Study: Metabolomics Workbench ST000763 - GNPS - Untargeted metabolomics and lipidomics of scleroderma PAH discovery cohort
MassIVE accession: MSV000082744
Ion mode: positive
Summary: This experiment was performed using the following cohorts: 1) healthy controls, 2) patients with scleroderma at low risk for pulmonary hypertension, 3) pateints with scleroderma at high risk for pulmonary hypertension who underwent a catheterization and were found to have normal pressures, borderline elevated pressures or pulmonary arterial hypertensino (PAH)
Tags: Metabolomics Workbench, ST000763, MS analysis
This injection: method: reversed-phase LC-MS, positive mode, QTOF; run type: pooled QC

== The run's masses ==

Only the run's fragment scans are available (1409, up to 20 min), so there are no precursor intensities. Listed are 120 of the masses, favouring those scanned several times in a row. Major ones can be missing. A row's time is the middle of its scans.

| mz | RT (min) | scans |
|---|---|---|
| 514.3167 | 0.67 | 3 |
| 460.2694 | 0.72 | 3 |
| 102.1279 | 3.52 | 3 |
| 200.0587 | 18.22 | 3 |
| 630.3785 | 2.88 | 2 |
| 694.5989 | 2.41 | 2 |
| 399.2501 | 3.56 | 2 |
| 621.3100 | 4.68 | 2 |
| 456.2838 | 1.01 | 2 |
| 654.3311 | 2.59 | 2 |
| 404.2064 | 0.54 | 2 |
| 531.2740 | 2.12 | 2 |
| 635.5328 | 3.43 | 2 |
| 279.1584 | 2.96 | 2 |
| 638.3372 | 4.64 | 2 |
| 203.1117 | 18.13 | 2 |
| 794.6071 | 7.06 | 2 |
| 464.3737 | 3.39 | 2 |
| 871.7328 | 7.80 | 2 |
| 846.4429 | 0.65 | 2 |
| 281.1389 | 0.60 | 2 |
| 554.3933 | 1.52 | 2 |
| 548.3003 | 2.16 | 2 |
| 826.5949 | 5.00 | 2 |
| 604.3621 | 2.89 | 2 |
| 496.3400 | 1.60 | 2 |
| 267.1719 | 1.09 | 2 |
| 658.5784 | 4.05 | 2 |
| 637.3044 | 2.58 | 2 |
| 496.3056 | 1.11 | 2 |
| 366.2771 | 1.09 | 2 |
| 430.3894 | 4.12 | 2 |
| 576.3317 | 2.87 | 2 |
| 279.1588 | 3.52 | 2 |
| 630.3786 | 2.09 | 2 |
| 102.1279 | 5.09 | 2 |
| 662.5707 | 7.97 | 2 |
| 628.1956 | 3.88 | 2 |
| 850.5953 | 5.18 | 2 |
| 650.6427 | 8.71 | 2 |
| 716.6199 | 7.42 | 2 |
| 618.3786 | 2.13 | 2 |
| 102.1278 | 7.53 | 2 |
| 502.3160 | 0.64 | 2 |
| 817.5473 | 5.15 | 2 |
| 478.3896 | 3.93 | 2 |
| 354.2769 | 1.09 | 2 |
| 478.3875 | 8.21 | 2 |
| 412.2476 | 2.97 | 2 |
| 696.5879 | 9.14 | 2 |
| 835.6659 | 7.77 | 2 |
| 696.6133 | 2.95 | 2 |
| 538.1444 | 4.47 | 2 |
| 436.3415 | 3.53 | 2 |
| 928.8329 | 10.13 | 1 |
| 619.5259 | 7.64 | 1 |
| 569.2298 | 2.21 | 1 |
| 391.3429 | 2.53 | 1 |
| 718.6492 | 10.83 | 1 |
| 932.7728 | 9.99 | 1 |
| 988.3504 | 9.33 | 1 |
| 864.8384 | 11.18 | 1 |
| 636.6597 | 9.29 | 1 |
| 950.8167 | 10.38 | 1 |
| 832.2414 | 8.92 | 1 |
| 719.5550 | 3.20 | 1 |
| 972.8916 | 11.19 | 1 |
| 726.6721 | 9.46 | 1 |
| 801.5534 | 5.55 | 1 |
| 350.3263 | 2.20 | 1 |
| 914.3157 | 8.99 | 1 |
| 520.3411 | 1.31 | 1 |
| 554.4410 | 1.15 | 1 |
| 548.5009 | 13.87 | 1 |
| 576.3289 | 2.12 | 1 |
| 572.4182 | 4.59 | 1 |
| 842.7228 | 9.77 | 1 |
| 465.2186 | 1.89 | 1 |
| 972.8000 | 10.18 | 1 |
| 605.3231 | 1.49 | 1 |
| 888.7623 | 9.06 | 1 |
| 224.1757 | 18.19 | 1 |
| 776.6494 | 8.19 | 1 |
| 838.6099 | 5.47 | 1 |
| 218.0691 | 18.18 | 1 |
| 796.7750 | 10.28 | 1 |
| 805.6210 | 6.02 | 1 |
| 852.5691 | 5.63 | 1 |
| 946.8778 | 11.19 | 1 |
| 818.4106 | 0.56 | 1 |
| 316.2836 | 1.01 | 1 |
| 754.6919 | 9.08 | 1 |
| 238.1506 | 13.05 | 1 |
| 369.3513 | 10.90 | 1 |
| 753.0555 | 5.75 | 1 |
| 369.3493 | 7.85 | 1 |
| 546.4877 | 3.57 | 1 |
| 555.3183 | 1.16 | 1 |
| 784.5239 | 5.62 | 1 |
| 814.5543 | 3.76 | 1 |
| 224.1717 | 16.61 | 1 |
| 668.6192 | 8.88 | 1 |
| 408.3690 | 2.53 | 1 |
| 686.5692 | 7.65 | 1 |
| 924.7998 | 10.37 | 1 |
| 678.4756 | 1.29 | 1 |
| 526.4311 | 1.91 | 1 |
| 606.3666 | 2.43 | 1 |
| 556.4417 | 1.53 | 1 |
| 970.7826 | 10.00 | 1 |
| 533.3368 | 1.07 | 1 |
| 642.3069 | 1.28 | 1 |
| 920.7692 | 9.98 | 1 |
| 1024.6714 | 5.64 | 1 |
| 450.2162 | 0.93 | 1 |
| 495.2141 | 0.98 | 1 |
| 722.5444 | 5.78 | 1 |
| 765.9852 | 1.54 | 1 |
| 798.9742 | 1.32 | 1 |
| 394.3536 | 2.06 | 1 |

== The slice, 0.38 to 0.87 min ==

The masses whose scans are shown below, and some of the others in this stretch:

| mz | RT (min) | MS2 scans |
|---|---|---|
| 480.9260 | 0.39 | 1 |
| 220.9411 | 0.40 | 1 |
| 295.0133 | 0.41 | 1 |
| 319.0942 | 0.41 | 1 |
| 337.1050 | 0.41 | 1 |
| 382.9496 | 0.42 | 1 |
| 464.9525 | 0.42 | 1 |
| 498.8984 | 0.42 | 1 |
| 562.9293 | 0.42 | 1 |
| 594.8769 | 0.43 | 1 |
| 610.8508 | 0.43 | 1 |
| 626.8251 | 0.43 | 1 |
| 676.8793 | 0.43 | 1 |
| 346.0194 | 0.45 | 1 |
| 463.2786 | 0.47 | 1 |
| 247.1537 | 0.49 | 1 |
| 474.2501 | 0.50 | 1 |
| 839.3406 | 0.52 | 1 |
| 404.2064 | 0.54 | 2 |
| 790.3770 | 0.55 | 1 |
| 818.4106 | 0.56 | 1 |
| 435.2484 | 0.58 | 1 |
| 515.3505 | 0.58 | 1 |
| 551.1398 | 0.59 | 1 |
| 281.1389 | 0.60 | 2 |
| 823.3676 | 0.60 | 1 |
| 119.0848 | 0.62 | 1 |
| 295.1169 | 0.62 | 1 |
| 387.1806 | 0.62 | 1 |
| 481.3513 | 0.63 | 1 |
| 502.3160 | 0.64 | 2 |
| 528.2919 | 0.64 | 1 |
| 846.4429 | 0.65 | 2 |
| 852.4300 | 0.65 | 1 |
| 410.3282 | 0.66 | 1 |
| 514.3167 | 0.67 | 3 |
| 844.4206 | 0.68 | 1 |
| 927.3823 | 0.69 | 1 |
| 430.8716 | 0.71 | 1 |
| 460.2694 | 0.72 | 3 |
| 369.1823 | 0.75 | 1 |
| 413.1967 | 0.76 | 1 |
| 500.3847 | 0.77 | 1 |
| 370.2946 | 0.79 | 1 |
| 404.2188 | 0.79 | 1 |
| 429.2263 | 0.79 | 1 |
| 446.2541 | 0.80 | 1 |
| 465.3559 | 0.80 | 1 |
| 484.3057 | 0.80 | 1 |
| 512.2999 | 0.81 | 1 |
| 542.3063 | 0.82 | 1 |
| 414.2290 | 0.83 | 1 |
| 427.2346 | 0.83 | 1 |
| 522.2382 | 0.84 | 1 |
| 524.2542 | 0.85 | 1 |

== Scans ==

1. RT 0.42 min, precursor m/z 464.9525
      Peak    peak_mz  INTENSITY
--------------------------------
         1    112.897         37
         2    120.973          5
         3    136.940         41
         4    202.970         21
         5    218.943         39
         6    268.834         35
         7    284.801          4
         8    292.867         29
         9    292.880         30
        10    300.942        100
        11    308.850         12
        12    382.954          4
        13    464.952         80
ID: Likely inorganic or metal-containing ion. Estimated probability 0.80.

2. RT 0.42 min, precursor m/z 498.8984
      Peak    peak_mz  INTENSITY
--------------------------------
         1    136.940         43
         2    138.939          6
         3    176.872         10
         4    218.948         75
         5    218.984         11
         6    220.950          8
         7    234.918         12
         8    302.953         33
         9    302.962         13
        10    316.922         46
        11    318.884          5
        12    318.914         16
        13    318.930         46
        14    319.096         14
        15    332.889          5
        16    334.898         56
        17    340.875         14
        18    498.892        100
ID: Likely salt cluster ion. This scan alone may not settle the call. Estimated probability 0.77.

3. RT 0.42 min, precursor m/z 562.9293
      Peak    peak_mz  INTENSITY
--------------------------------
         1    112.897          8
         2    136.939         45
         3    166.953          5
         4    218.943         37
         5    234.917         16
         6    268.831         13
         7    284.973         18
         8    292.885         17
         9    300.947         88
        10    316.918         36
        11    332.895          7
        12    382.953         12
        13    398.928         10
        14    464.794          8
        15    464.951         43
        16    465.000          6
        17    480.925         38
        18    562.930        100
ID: Likely inorganic or metal-containing ion. Estimated probability 0.80.

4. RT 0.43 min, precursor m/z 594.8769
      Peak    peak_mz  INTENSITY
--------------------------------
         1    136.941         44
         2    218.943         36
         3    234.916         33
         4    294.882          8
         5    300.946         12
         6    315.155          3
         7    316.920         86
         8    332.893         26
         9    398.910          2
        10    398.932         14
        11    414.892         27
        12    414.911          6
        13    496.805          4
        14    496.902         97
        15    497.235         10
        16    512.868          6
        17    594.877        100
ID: Likely inorganic or metal-containing ion. Estimated probability 0.80.

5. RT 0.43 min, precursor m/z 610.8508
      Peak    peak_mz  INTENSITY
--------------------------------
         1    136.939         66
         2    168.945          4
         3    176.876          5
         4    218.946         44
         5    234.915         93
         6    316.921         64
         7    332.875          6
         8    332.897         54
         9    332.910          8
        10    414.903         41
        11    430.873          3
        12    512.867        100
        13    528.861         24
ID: Likely inorganic or metal-containing ion. Estimated probability 0.80.

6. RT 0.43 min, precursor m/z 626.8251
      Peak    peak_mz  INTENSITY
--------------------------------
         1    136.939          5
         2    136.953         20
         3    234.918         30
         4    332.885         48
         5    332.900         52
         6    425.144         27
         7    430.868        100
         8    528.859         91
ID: Likely inorganic or metal-containing ion. Estimated probability 0.80.

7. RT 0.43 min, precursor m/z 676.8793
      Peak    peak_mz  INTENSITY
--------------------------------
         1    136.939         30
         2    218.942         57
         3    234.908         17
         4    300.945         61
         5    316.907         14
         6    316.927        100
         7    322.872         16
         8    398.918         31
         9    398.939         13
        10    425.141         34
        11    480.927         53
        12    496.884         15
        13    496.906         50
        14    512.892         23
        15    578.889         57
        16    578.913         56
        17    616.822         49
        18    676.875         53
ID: Likely inorganic or metal-containing ion. This scan alone may not settle the call. Estimated probability 0.77.

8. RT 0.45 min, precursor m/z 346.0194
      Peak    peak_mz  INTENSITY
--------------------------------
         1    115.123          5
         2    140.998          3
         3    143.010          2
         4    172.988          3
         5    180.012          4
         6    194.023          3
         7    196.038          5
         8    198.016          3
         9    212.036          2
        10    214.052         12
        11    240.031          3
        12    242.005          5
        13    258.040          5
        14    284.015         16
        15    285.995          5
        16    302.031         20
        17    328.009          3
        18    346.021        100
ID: Likely metal adduct ion. Estimated probability 0.65.

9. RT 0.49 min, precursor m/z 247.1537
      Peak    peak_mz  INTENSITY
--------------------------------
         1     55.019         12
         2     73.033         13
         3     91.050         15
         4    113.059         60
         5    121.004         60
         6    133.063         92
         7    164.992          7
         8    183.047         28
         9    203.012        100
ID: Ion formula C12H23O5+; adduct and structure open. This scan alone may not settle the call.

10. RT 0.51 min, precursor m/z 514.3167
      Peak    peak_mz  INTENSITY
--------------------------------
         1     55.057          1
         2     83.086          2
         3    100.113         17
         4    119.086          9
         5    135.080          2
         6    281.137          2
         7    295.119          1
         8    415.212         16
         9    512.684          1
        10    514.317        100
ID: Candidate ion formulas, none certain: C30H44NO6+, score 0.64. If C30H44NO6+: assigned product ions: 415.212 C24H31O6+, 135.080 C9H11O+, 119.086 C9H11+, 100.113 C6H14N+, 83.086 C6H11+.

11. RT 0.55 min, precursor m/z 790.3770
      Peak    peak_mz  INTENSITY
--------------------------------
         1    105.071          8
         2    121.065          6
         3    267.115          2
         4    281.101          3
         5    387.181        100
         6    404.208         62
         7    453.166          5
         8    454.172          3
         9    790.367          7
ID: Tentative composition C44H56NO12+. This ion alone may not settle the call. Estimated probability 0.60.
Peaks:
  m/z 404.208 C22H30NO6+
  m/z 387.181 C22H27O6+
  m/z 121.065 C8H9O+
  m/z 105.071 C8H9+

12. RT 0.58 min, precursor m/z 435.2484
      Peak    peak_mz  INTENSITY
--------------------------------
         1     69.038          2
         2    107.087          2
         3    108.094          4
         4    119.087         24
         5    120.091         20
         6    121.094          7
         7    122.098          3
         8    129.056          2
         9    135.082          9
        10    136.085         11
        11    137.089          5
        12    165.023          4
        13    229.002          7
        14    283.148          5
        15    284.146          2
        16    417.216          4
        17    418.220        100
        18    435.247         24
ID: Low-mass fragments fit 135.082 C9H11O+, 119.087 C9H11+.

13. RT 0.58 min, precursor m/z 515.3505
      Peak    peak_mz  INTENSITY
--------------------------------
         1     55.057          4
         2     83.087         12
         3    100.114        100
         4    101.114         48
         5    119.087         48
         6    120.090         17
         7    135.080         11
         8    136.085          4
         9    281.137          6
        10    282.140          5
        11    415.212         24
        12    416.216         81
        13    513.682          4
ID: Low-mass fragments fit 119.087 C9H11+, 83.087 C6H11+.

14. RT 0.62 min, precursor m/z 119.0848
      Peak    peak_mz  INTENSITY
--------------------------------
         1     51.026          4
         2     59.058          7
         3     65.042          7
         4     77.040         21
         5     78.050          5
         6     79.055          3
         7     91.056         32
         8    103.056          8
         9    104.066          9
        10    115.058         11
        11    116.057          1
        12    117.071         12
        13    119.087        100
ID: Tentative composition C9H11+. May be an in-source fragment.

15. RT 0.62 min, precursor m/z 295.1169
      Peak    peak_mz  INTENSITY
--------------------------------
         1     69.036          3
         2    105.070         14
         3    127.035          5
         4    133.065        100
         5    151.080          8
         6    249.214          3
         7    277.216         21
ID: Ion formula C15H19O6+; adduct and structure open. Estimated probability 1.00.
Peaks:
  m/z 133.065 C9H9O+ loss of C6H10O5
  m/z 105.070 C8H9+ loss of C7H10O6

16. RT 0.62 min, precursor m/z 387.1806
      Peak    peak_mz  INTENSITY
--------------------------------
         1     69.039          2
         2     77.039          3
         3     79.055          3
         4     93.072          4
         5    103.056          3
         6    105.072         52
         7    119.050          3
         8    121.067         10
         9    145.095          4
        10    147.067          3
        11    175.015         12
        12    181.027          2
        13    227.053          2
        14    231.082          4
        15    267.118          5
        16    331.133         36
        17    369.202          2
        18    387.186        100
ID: Low-mass fragments fit 79.055 C6H7+, 77.039 C6H5+.

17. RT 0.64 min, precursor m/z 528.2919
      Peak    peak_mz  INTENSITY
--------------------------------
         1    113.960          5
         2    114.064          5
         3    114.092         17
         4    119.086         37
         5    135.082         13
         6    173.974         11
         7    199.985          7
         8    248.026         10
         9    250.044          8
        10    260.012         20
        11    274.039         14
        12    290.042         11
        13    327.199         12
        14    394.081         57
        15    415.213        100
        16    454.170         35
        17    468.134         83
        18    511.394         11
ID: Low-mass fragments fit 135.082 C9H11O+, 119.086 C9H11+.

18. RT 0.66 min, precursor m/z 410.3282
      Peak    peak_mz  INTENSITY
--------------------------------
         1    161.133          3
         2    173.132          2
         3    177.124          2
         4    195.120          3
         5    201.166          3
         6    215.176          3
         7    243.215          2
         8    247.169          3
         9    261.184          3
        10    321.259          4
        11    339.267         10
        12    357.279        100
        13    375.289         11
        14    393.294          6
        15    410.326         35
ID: Likely Deoxycholic acid, CC(CCC(=O)O)C1CCC2C3CCC4CC(O)CCC4(C)C3CC(O)C12C or a close isomer (C24H40O4, [M+NH4]+). Estimated probability 0.74. Likely class: Steroids and steroid derivatives.
Candidates for C24H40O4 [M+NH4]+, with the chance of each:
  Deoxycholic acid, CC(CCC(=O)O)C1CCC2C3CCC4CC(O)CCC4(C)C3CC(O)C12C, p=37%
  ChenoDeoxyCholic acid, CC(CCC(=O)O)C1CCC2C3C(O)CC4CC(O)CCC4(C)C3CCC12C, p=8%
  Hyodeoxycholic acid, CC(CCC(=O)O)C1CCC2C3CC(O)C4CC(O)CCC4(C)C3CCC12C, p=8%
  CC(CCC(=O)O)C1CCC2C3CCC4CC(O)CCC4(C)C3C(O)CC12C, p=5%
  1beta,3alpha-Dihydroxy-5beta-cholan-24-oic Acid, CC(CCC(=O)O)C1CCC2C3CCC4CC(O)CC(O)C4(C)C3CCC12C, p=4%
  none of these, p=38%
Peaks:
  m/z 410.326 C24H44NO4+ precursor
  m/z 375.289 C24H39O3+ loss of H2O + NH3
  m/z 357.279 C24H37O2+ loss of 2 H2O + NH3
  m/z 321.259 C24H33+

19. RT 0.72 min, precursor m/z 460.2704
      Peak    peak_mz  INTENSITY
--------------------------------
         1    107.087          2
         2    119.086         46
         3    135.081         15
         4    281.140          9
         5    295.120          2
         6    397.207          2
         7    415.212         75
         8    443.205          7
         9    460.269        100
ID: Tentative composition C26H38NO6+. Estimated probability 0.59.
Peaks:
  m/z 460.269 C26H38NO6+ precursor
  m/z 415.212 C24H31O6+ loss of C2H7N
  m/z 281.140 C15H21O5+ loss of C11H17NO
  m/z 135.081 C9H11O+
  m/z 119.086 C9H11+

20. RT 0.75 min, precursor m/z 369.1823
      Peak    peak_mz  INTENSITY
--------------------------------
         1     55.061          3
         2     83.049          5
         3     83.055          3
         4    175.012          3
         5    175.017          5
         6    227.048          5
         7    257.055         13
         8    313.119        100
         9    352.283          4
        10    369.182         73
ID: Tentative composition C21H25N2O4+. Estimated probability 0.73.
Peaks:
  m/z 369.182 C21H25N2O4+ precursor
  m/z 313.119 C17H17N2O4+ loss of C4H8
  m/z 227.048 C12H7N2O3+ loss of C9H18O
  m/z 83.049 C5H7O+

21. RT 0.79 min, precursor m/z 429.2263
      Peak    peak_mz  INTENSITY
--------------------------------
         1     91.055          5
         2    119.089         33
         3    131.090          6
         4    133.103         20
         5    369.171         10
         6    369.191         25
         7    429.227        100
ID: Low-mass fragments fit 133.103 C10H13+, 91.055 C7H7+. Commonly read as 91.055 (benzyl or tropylium), though other structures fit.

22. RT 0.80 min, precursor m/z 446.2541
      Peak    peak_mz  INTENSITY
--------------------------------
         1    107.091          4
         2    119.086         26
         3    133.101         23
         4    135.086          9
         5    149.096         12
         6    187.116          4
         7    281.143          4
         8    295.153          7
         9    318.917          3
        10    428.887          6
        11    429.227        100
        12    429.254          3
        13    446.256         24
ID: Tentative composition C25H36NO6+. This ion alone may not settle the call. Estimated probability 0.57.
Peaks:
  m/z 446.256 C25H36NO6+ precursor
  m/z 429.227 C25H33O6+ loss of NH3
  m/z 295.153 C16H23O5+ loss of C9H13NO
  m/z 149.096 C10H13O+
  m/z 133.101 C10H13+
  m/z 119.086 C9H11+

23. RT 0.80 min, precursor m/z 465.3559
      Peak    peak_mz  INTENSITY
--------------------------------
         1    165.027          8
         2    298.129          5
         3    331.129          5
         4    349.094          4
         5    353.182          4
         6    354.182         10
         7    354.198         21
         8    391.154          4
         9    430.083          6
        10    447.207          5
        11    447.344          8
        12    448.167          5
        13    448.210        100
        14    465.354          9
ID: Tentative composition C28H49O5+. This scan alone may not settle the call. Much of the strong signal is not assigned to this ion.

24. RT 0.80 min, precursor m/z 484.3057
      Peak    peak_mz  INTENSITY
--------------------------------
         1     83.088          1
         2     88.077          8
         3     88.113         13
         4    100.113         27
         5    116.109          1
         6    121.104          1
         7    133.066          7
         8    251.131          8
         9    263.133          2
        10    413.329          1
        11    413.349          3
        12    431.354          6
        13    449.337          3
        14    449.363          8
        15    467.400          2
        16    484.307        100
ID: Candidate ion formulas, none certain: C29H42NO5+, score 0.35. Low-mass fragments fit 100.113 C6H14N+, 88.113 C5H14N+, 88.077 C4H10NO+.

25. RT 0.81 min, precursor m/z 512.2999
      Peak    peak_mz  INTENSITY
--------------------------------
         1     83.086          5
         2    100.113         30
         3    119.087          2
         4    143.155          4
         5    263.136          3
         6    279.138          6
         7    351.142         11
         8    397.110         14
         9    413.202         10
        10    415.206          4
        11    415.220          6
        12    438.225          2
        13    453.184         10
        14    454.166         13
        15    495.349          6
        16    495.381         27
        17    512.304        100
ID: Low-mass fragments fit 143.155 C8H19N2+, 119.087 C9H11+, 100.113 C6H14N+, 83.086 C6H11+.

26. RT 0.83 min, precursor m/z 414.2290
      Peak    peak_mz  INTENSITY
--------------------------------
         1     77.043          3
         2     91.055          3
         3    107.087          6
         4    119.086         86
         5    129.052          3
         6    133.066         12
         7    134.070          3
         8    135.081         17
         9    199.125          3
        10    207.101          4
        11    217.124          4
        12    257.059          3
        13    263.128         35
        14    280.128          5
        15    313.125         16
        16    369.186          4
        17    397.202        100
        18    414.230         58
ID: Likely formula C24H28O5 ([M+NH4]+, ion C24H32NO5+). Estimated probability 0.86.
Peaks:
  m/z 414.230 C24H32NO5+ precursor
  m/z 397.202 C24H29O5+ loss of NH3
  m/z 263.128 C15H19O4+ loss of C9H13NO
  m/z 135.081 C9H11O+
  m/z 133.066 C9H9O+
  m/z 119.086 C9H11+

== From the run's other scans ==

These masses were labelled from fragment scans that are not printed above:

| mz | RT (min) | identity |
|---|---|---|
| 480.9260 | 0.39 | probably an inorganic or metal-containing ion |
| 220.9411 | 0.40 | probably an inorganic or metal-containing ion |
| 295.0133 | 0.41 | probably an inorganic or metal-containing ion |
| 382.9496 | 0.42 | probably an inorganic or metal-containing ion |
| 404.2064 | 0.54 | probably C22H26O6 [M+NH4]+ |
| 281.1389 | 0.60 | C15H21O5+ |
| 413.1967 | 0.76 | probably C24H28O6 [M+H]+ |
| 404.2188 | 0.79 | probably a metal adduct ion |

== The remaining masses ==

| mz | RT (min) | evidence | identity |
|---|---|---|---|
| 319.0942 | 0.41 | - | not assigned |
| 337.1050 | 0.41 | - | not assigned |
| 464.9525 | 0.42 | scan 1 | probably an inorganic or metal-containing ion |
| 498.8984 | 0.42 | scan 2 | probably a salt cluster ion |
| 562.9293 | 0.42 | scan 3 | probably an inorganic or metal-containing ion |
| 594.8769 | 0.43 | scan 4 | probably an inorganic or metal-containing ion |
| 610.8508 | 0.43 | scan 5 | probably an inorganic or metal-containing ion |
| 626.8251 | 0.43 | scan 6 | probably an inorganic or metal-containing ion |
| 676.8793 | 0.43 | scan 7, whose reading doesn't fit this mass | not assigned |
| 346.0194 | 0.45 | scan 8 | probably a metal adduct ion |
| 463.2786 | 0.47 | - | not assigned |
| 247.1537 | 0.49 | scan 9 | probably C12H23O5+ |
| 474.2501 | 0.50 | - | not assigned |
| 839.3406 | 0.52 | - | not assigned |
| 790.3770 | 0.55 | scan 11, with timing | probably [2M+NH4]+ of the molecule that gives 404.2064 (C22H26O6) |
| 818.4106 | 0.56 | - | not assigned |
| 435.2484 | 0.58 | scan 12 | not assigned |
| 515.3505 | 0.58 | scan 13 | not assigned |
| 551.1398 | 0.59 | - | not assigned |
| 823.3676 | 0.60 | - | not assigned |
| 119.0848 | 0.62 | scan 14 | tentatively C9H11+ |
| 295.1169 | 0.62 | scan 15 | C15H19O6+ |
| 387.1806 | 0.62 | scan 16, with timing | probably [M+H]+ of the molecule that gives 404.2064 (C22H26O6) |
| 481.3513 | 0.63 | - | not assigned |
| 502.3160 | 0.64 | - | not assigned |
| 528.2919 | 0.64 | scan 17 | not assigned |
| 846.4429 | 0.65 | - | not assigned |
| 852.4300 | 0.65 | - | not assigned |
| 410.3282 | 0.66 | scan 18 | likely Deoxycholic acid or an isomer, C24H40O4 [M+NH4]+ |
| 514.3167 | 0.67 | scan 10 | not assigned |
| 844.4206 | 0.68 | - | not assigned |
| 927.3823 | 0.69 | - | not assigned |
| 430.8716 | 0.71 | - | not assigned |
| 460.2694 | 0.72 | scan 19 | tentatively C26H38NO6+ |
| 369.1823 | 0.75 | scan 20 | tentatively C21H25N2O4+ |
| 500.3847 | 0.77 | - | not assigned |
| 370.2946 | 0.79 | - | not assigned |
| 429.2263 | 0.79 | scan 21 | not assigned |
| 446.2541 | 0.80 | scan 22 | tentatively C25H36NO6+ |
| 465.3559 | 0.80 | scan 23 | tentatively C28H49O5+ (the spectrum may be mixed) |
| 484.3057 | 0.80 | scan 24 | not assigned |
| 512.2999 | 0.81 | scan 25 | not assigned |
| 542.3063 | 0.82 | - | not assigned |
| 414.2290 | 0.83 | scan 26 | probably C24H28O5 [M+NH4]+ |
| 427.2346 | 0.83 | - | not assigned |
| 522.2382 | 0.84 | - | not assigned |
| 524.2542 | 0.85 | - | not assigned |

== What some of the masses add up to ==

- At 0.54 min, 3 masses probably come from one molecule, C22H26O6: 404.2064 [M+NH4]+, 387.1806 [M+H]+ and 790.3770 [2M+NH4]+.